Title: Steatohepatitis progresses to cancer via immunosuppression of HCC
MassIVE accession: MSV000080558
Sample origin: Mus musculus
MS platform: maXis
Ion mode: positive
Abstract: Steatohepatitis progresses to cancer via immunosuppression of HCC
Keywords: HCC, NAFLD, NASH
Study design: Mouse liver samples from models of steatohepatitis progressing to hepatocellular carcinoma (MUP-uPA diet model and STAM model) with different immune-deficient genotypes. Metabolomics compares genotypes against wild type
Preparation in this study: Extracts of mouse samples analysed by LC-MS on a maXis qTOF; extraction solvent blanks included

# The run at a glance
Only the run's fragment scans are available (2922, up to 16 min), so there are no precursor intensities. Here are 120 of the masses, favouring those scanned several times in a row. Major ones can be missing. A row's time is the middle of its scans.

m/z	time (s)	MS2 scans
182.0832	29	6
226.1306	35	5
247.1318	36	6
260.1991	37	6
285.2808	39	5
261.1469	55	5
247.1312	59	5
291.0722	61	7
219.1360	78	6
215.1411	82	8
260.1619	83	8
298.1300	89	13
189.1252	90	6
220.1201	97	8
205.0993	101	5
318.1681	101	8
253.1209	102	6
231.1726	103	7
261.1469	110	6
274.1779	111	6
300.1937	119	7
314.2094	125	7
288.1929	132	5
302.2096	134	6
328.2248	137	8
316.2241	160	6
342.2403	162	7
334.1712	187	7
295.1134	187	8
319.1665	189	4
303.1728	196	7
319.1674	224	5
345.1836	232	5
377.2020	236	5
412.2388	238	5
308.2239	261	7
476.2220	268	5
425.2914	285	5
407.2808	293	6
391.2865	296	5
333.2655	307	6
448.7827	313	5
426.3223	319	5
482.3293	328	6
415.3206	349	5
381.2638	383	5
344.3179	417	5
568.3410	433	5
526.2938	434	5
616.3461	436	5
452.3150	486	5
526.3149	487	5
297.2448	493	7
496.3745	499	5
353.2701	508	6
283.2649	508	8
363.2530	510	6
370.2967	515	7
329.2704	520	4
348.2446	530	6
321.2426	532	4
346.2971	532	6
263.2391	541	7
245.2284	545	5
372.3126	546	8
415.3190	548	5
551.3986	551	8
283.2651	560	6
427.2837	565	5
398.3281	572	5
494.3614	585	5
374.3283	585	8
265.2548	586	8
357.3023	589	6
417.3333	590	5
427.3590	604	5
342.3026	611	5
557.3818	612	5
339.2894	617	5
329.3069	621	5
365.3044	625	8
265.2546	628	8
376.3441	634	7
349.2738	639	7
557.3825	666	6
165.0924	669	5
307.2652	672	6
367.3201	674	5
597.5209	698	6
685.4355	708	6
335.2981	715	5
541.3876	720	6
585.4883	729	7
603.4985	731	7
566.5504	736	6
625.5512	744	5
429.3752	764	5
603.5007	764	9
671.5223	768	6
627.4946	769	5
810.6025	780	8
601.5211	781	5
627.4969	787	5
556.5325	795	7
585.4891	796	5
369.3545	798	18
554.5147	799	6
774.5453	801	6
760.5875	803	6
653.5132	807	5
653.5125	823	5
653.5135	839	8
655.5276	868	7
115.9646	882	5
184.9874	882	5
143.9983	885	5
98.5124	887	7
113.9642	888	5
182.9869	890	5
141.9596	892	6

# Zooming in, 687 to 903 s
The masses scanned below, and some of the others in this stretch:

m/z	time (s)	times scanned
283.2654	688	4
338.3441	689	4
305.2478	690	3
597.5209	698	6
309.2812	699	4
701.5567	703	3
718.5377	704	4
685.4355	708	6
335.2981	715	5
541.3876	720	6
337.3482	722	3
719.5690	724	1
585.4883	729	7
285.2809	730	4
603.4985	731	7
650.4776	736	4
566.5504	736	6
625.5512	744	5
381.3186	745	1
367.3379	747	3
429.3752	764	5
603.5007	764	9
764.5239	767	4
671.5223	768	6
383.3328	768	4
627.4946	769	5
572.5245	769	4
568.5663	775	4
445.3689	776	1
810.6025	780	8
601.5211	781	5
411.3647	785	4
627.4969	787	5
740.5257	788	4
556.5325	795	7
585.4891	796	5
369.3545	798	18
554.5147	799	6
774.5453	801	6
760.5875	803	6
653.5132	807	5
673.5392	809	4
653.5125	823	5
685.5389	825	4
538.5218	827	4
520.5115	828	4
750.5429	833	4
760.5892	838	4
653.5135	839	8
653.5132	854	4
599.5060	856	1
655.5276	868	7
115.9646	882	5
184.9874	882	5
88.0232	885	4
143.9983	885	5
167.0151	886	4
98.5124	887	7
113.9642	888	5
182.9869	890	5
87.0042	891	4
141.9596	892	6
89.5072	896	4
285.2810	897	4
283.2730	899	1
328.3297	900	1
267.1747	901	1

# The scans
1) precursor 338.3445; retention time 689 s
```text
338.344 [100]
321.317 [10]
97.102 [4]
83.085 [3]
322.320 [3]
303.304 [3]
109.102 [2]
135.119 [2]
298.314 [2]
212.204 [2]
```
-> C22H44NO+; most likely C22H43NO as [M+H]+. No structure assigned. Class: Fatty Acyls.
Peak assignments:
  m/z 83.085 C6H11+
  m/z 97.102 C7H13+
  m/z 109.102 C8H13+
  m/z 298.314 C19H40NO+ (C3H4 lost)
  m/z 303.304 C22H39+ (H2O + NH3 lost)
  m/z 321.317 C22H41O+ (NH3 lost)
  m/z 338.344 C22H44NO+ precursor

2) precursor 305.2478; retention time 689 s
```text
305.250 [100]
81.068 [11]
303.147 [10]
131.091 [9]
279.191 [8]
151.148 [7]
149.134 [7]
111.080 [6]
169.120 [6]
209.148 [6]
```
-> Tentative composition C20H33O2+. A better scan would help confirm this.

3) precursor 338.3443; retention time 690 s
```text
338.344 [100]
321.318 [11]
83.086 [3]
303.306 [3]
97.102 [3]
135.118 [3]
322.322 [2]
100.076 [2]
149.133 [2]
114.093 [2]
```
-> FA 22:1 amide, C22H43NO, [M+H]+ (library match).
Peak assignments:
  m/z 83.086 C6H11+
  m/z 97.102 C7H13+
  m/z 100.076 C5H10NO+
  m/z 114.093 C6H12NO+
  m/z 135.118 C10H15+
  m/z 149.133 C11H17+
  m/z 303.306 C22H39+ (H2O + NH3 lost)
  m/z 321.318 C22H41O+ (NH3 lost)
  m/z 338.344 C22H44NO+ precursor

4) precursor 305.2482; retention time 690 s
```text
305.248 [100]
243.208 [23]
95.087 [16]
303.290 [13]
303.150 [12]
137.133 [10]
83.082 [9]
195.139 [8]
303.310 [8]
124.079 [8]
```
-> Tentative composition C18H34NaO2+. This ion alone may not settle the call.

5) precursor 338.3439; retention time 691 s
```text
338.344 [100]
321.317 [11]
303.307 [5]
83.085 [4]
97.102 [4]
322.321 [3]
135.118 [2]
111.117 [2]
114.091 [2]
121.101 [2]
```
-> C22H43NO, seen as [M+H]+: FA 22:1 amide. (fatty acid amide).
Peak assignments:
  m/z 83.085 C6H11+
  m/z 97.102 C7H13+
  m/z 111.117 C8H15+
  m/z 114.091 C6H12NO+
  m/z 121.101 C9H13+
  m/z 135.118 C10H15+
  m/z 303.307 C22H39+ (H2O + NH3 lost)
  m/z 321.317 C22H41O+ (NH3 lost)
  m/z 338.344 C22H44NO+ precursor

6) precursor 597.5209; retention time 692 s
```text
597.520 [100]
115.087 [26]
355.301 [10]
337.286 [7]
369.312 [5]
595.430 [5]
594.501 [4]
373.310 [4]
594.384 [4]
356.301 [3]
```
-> C35H69N2O5+; most likely C35H68N2O5 as [M+H]+. No structure assigned. Class: Carboxylic acids and derivatives.
Ranked candidates for C35H68N2O5 [M+H]+:
  19% CCCCCCCCCCCCCCC(=O)OC(CCCCCCC)CCCCCCC(=O)NC(CCCN)C(=O)O
  11% NAOrn 14:0/16:0, CCCCCCCCCCCCCC(=O)OC(CCCCCCCC)CCCCCCC(=O)NC(CCCN)C(=O)O
  6% 5-amino-2-(9-undecanoyloxynonadecanoylamino)pentanoic acid, CCCCCCCCCCC(=O)OC(CCCCCCCCCC)CCCCCCCC(=O)NC(CCCN)C(=O)O
  6% 5-amino-2-(9-decanoyloxyicosanoylamino)pentanoic acid, CCCCCCCCCCCC(CCCCCCCC(=O)NC(CCCN)C(=O)O)OC(=O)CCCCCCCCC
  4% 5-amino-2-(9-dodecanoyloxyoctadecanoylamino)pentanoic acid, CCCCCCCCCCCC(=O)OC(CCCCCCCCC)CCCCCCCC(=O)NC(CCCN)C(=O)O
  54% other
Peak assignments:
  m/z 115.087 C5H11N2O+
  m/z 337.286 C20H37N2O2+
  m/z 369.312 C21H41N2O3+
  m/z 373.310 C20H41N2O4+
  m/z 597.520 C35H69N2O5+ precursor

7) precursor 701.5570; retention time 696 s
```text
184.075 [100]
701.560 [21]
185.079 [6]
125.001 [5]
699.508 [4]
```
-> [M+H]+ of SM 34:2;O2, C39H77N2O6P.
Peak assignments:
  m/z 125.001 C2H6O4P+
  m/z 701.560 C39H78N2O6P+ precursor

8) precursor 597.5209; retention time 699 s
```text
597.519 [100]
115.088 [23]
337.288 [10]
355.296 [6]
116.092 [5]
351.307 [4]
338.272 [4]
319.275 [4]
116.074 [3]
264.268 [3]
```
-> C35H69N2O5+; most likely C35H68N2O5 as [M+H]+. No structure assigned. Class: Carboxylic acids and derivatives.
Ranked candidates for C35H68N2O5 [M+H]+:
  31% CCCCCCCCCCCCC(=O)OC(CCCCCCCC)CCCCCCCC(=O)NC(CCCN)C(=O)O
  22% CCCCCCCCCCCCCCC(=O)OC(CCCCCCC)CCCCCCC(=O)NC(CCCN)C(=O)O
  5% 5-amino-2-(9-decanoyloxyicosanoylamino)pentanoic acid, CCCCCCCCCCCC(CCCCCCCC(=O)NC(CCCN)C(=O)O)OC(=O)CCCCCCCCC
  4% 5-amino-2-(9-undecanoyloxynonadecanoylamino)pentanoic acid, CCCCCCCCCCC(=O)OC(CCCCCCCCCC)CCCCCCCC(=O)NC(CCCN)C(=O)O
  4% 5-amino-2-(7-icosanoyloxydecanoylamino)pentanoic acid, CCCCCCCCCCCCCCCCCCCC(=O)OC(CCC)CCCCCC(=O)NC(CCCN)C(=O)O
  34% other
Peak assignments:
  m/z 115.088 C5H11N2O+
  m/z 264.268 C18H34N+
  m/z 319.275 C20H35N2O+
  m/z 337.288 C20H37N2O2+
  m/z 338.272 C20H36NO3+
  m/z 355.296 C20H39N2O3+
  m/z 597.519 C35H69N2O5+ precursor

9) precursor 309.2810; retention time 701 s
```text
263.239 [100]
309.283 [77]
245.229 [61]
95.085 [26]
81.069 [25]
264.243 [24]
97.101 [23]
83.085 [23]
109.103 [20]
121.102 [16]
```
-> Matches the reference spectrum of FA 18:2 ethyl ester: C20H36O2, ion [M+H]+. (fatty acid ester).
Peak assignments:
  m/z 81.069 C6H9+
  m/z 83.085 C6H11+
  m/z 95.085 C7H11+
  m/z 97.101 C7H13+
  m/z 109.103 C8H13+
  m/z 121.102 C9H13+ (C11H24O2 lost)
  m/z 245.229 C18H29+
  m/z 263.239 C18H31O+ (C2H6O lost)
  m/z 309.283 C20H37O2+ precursor

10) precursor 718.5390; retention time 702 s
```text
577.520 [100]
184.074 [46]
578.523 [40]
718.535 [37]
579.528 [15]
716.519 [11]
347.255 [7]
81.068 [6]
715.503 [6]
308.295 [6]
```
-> Ion formula C39H77NO8P+; adduct and structure open. Class: Glycerophospholipids.
Peak assignments:
  m/z 184.074 C5H15NO4P+
  m/z 308.295 C20H38NO+
  m/z 577.520 C37H69O4+ (C2H8NO4P lost)
  m/z 718.535 C39H77NO8P+ precursor

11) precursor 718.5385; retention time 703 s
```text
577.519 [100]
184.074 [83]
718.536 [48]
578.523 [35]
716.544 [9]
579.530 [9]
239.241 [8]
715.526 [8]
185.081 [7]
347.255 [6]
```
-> Ion formula C39H77NO8P+; adduct and structure open. Class: Glycerophospholipids.
Peak assignments:
  m/z 184.074 C5H15NO4P+
  m/z 185.081 C9H13O4+
  m/z 577.519 C37H69O4+ (C2H8NO4P lost)
  m/z 718.536 C39H77NO8P+ precursor

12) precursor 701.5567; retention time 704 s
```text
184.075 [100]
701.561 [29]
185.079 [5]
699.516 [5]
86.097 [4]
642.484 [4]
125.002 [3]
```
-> C39H78N2O6P+; most likely C39H77N2O6P as [M+H]+. No structure assigned.
Peak assignments:
  m/z 86.097 C5H12N+
  m/z 701.561 C39H78N2O6P+ precursor

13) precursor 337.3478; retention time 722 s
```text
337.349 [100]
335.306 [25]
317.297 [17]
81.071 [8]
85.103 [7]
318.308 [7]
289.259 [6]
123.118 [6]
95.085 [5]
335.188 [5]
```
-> Tentative composition C23H45O+. This ion alone may not settle the call.

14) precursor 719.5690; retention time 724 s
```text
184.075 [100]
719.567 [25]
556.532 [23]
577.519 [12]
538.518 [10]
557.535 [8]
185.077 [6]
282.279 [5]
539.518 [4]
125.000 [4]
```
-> Tentatively the lipid SM 34:1;O3 (C39H79N2O7P, [M+H]+).
Peak assignments:
  m/z 125.000 C2H6O4P+
  m/z 282.279 C18H36NO+
  m/z 538.518 C34H68NO3+ (C5H12NO4P lost)
  m/z 556.532 C34H70NO4+ (C5H10NO3P lost)
  m/z 719.567 C39H80N2O7P+ precursor

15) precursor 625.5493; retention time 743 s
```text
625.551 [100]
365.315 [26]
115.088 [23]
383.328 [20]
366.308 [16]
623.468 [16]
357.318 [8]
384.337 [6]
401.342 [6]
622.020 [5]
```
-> Tentative composition C37H73N2O5+.
Ranked candidates for C37H72N2O5 [M+H]+:
  14% Ornithine-containing lipid, CC(C)CCCCCCCCCCCC(=O)OC(CCCCCCCCCCCC(C)C)CC(=O)NC(CCCN)C(=O)O
  86% other
Peak assignments:
  m/z 115.088 C5H11N2O+
  m/z 365.315 C22H41N2O2+
  m/z 383.328 C22H43N2O3+
  m/z 401.342 C22H45N2O4+
  m/z 625.551 C37H73N2O5+ precursor

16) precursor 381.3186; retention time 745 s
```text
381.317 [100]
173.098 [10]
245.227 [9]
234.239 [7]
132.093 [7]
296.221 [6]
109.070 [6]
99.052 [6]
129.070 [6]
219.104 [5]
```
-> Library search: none. No confident formula.

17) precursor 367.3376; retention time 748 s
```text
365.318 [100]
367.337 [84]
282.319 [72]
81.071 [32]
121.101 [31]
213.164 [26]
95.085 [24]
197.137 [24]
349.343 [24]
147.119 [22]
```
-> Tentative composition C27H43+. A better scan would help confirm this.

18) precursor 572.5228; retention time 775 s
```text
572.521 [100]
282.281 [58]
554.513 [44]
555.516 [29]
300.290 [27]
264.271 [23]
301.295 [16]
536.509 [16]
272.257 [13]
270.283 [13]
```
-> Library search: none. No confident formula. Losses from the precursor: H2O to 554.513.

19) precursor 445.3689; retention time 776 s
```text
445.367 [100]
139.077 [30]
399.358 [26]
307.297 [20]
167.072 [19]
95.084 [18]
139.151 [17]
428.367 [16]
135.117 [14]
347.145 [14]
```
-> Tentative composition C29H49O3+. A better scan would help confirm this.

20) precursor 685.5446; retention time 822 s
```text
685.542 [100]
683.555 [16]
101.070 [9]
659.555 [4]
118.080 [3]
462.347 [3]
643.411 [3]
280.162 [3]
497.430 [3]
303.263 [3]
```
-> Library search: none. No confident formula. Fragments with one fitting formula: 101.070 C4H9N2O+.

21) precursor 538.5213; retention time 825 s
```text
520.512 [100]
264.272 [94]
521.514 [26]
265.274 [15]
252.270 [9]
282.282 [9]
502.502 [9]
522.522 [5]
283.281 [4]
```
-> [M+H]+ of Cer 18:1;O2/16:0, C34H67NO3 (rule-based lipid annotation).
Peak assignments:
  m/z 252.270 C17H34N+
  m/z 264.272 C18H34N+
  m/z 282.282 C18H36NO+
  m/z 502.502 C34H64NO+ (2 H2O lost)
  m/z 520.512 C34H66NO2+ (H2O lost)

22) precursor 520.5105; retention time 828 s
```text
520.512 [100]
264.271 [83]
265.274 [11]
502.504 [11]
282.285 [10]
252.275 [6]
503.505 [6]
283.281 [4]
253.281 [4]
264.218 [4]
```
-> Comes out with scan 21, and together they fit one molecule, C34H67NO3, as [M+H]+ there and [M+H-H2O]+ here. So this ion is probably C34H66NO2+.
Peak assignments:
  m/z 264.271 C18H34N+
  m/z 502.504 C34H64NO+ (H2O lost)
  m/z 520.512 C34H66NO2+ precursor

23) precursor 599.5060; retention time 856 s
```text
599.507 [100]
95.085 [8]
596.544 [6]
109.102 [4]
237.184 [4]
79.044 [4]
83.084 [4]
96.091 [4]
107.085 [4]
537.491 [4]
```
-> Tentative composition C39H67O4+.

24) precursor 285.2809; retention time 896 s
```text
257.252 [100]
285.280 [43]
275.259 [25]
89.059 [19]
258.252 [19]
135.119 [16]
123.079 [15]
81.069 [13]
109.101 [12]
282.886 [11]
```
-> Tentative composition C18H37O2+. Some main peaks are unassigned, so the spectrum may be mixed.

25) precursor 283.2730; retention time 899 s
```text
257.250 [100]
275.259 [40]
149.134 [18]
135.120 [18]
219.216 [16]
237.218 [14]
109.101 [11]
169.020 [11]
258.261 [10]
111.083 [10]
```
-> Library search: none. No confident formula.

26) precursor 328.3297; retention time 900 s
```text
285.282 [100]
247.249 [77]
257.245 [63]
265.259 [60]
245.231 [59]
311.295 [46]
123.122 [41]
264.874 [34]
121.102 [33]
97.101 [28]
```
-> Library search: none. No confident formula. Fragments with one fitting formula: 121.102 C9H13+, 97.101 C7H13+.

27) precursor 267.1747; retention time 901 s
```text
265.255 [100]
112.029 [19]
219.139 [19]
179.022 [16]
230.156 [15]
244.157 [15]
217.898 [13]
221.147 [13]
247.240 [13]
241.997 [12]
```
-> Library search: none. No confident formula.

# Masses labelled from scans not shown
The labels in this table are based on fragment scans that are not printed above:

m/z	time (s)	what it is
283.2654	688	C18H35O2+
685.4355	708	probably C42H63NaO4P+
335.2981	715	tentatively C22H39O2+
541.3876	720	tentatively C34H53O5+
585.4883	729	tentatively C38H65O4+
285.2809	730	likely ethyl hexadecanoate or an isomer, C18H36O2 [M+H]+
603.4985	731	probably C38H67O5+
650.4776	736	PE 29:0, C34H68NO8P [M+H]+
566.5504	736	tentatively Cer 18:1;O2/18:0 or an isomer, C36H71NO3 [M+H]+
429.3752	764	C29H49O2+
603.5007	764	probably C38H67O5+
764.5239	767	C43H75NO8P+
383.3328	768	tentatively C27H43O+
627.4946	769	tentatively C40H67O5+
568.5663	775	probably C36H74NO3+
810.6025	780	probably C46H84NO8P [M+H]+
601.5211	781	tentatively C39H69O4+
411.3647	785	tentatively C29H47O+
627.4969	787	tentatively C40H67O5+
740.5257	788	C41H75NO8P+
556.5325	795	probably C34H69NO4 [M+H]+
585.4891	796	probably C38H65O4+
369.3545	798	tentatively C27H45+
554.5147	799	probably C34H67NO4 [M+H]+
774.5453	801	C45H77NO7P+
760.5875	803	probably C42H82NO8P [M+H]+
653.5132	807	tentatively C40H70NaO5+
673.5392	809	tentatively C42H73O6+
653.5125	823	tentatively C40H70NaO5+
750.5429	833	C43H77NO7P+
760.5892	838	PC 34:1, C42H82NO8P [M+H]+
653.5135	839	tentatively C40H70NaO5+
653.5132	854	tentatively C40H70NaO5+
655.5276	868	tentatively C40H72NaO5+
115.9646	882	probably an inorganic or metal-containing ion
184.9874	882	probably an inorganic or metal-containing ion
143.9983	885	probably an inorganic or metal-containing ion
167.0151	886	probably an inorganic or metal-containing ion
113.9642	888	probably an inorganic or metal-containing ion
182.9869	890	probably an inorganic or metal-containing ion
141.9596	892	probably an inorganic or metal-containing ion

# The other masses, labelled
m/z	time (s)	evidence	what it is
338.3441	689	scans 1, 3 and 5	putatively FA 22:1 amide, C22H43NO [M+H]+, usually a lab contaminant
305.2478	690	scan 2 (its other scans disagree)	tentatively C20H33O2+
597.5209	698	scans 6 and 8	probably C35H68N2O5 [M+H]+
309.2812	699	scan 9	putatively FA 18:2 ethyl ester, C20H36O2 [M+H]+
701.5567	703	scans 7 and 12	SM 34:2;O2, C39H77N2O6P [M+H]+
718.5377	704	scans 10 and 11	C39H77NO8P+
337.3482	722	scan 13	tentatively C23H45O+
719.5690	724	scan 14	tentatively SM 34:1;O3, C39H79N2O7P [M+H]+
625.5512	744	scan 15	tentatively C37H73N2O5+
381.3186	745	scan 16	unknown
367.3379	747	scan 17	tentatively C27H43+
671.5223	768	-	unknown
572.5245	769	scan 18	unknown
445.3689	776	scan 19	tentatively C29H49O3+
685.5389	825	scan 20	unknown
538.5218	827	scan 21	Cer 18:1;O2/16:0, C34H67NO3 [M+H]+
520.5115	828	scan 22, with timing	probably [M+H-H2O]+ of the molecule that gives 538.5218 (Cer 18:1;O2/16:0)
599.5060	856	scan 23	tentatively C39H67O4+
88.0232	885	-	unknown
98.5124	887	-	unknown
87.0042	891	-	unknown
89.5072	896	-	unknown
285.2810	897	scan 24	tentatively C18H37O2+ (the spectrum may be mixed)
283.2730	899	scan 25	unknown
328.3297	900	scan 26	unknown
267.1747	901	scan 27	unknown

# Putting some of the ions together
- At 827 s, 2 masses probably come from one molecule, Cer 18:1;O2/16:0 (C34H67NO3): 538.5218 [M+H]+ and 520.5115 [M+H-H2O]+.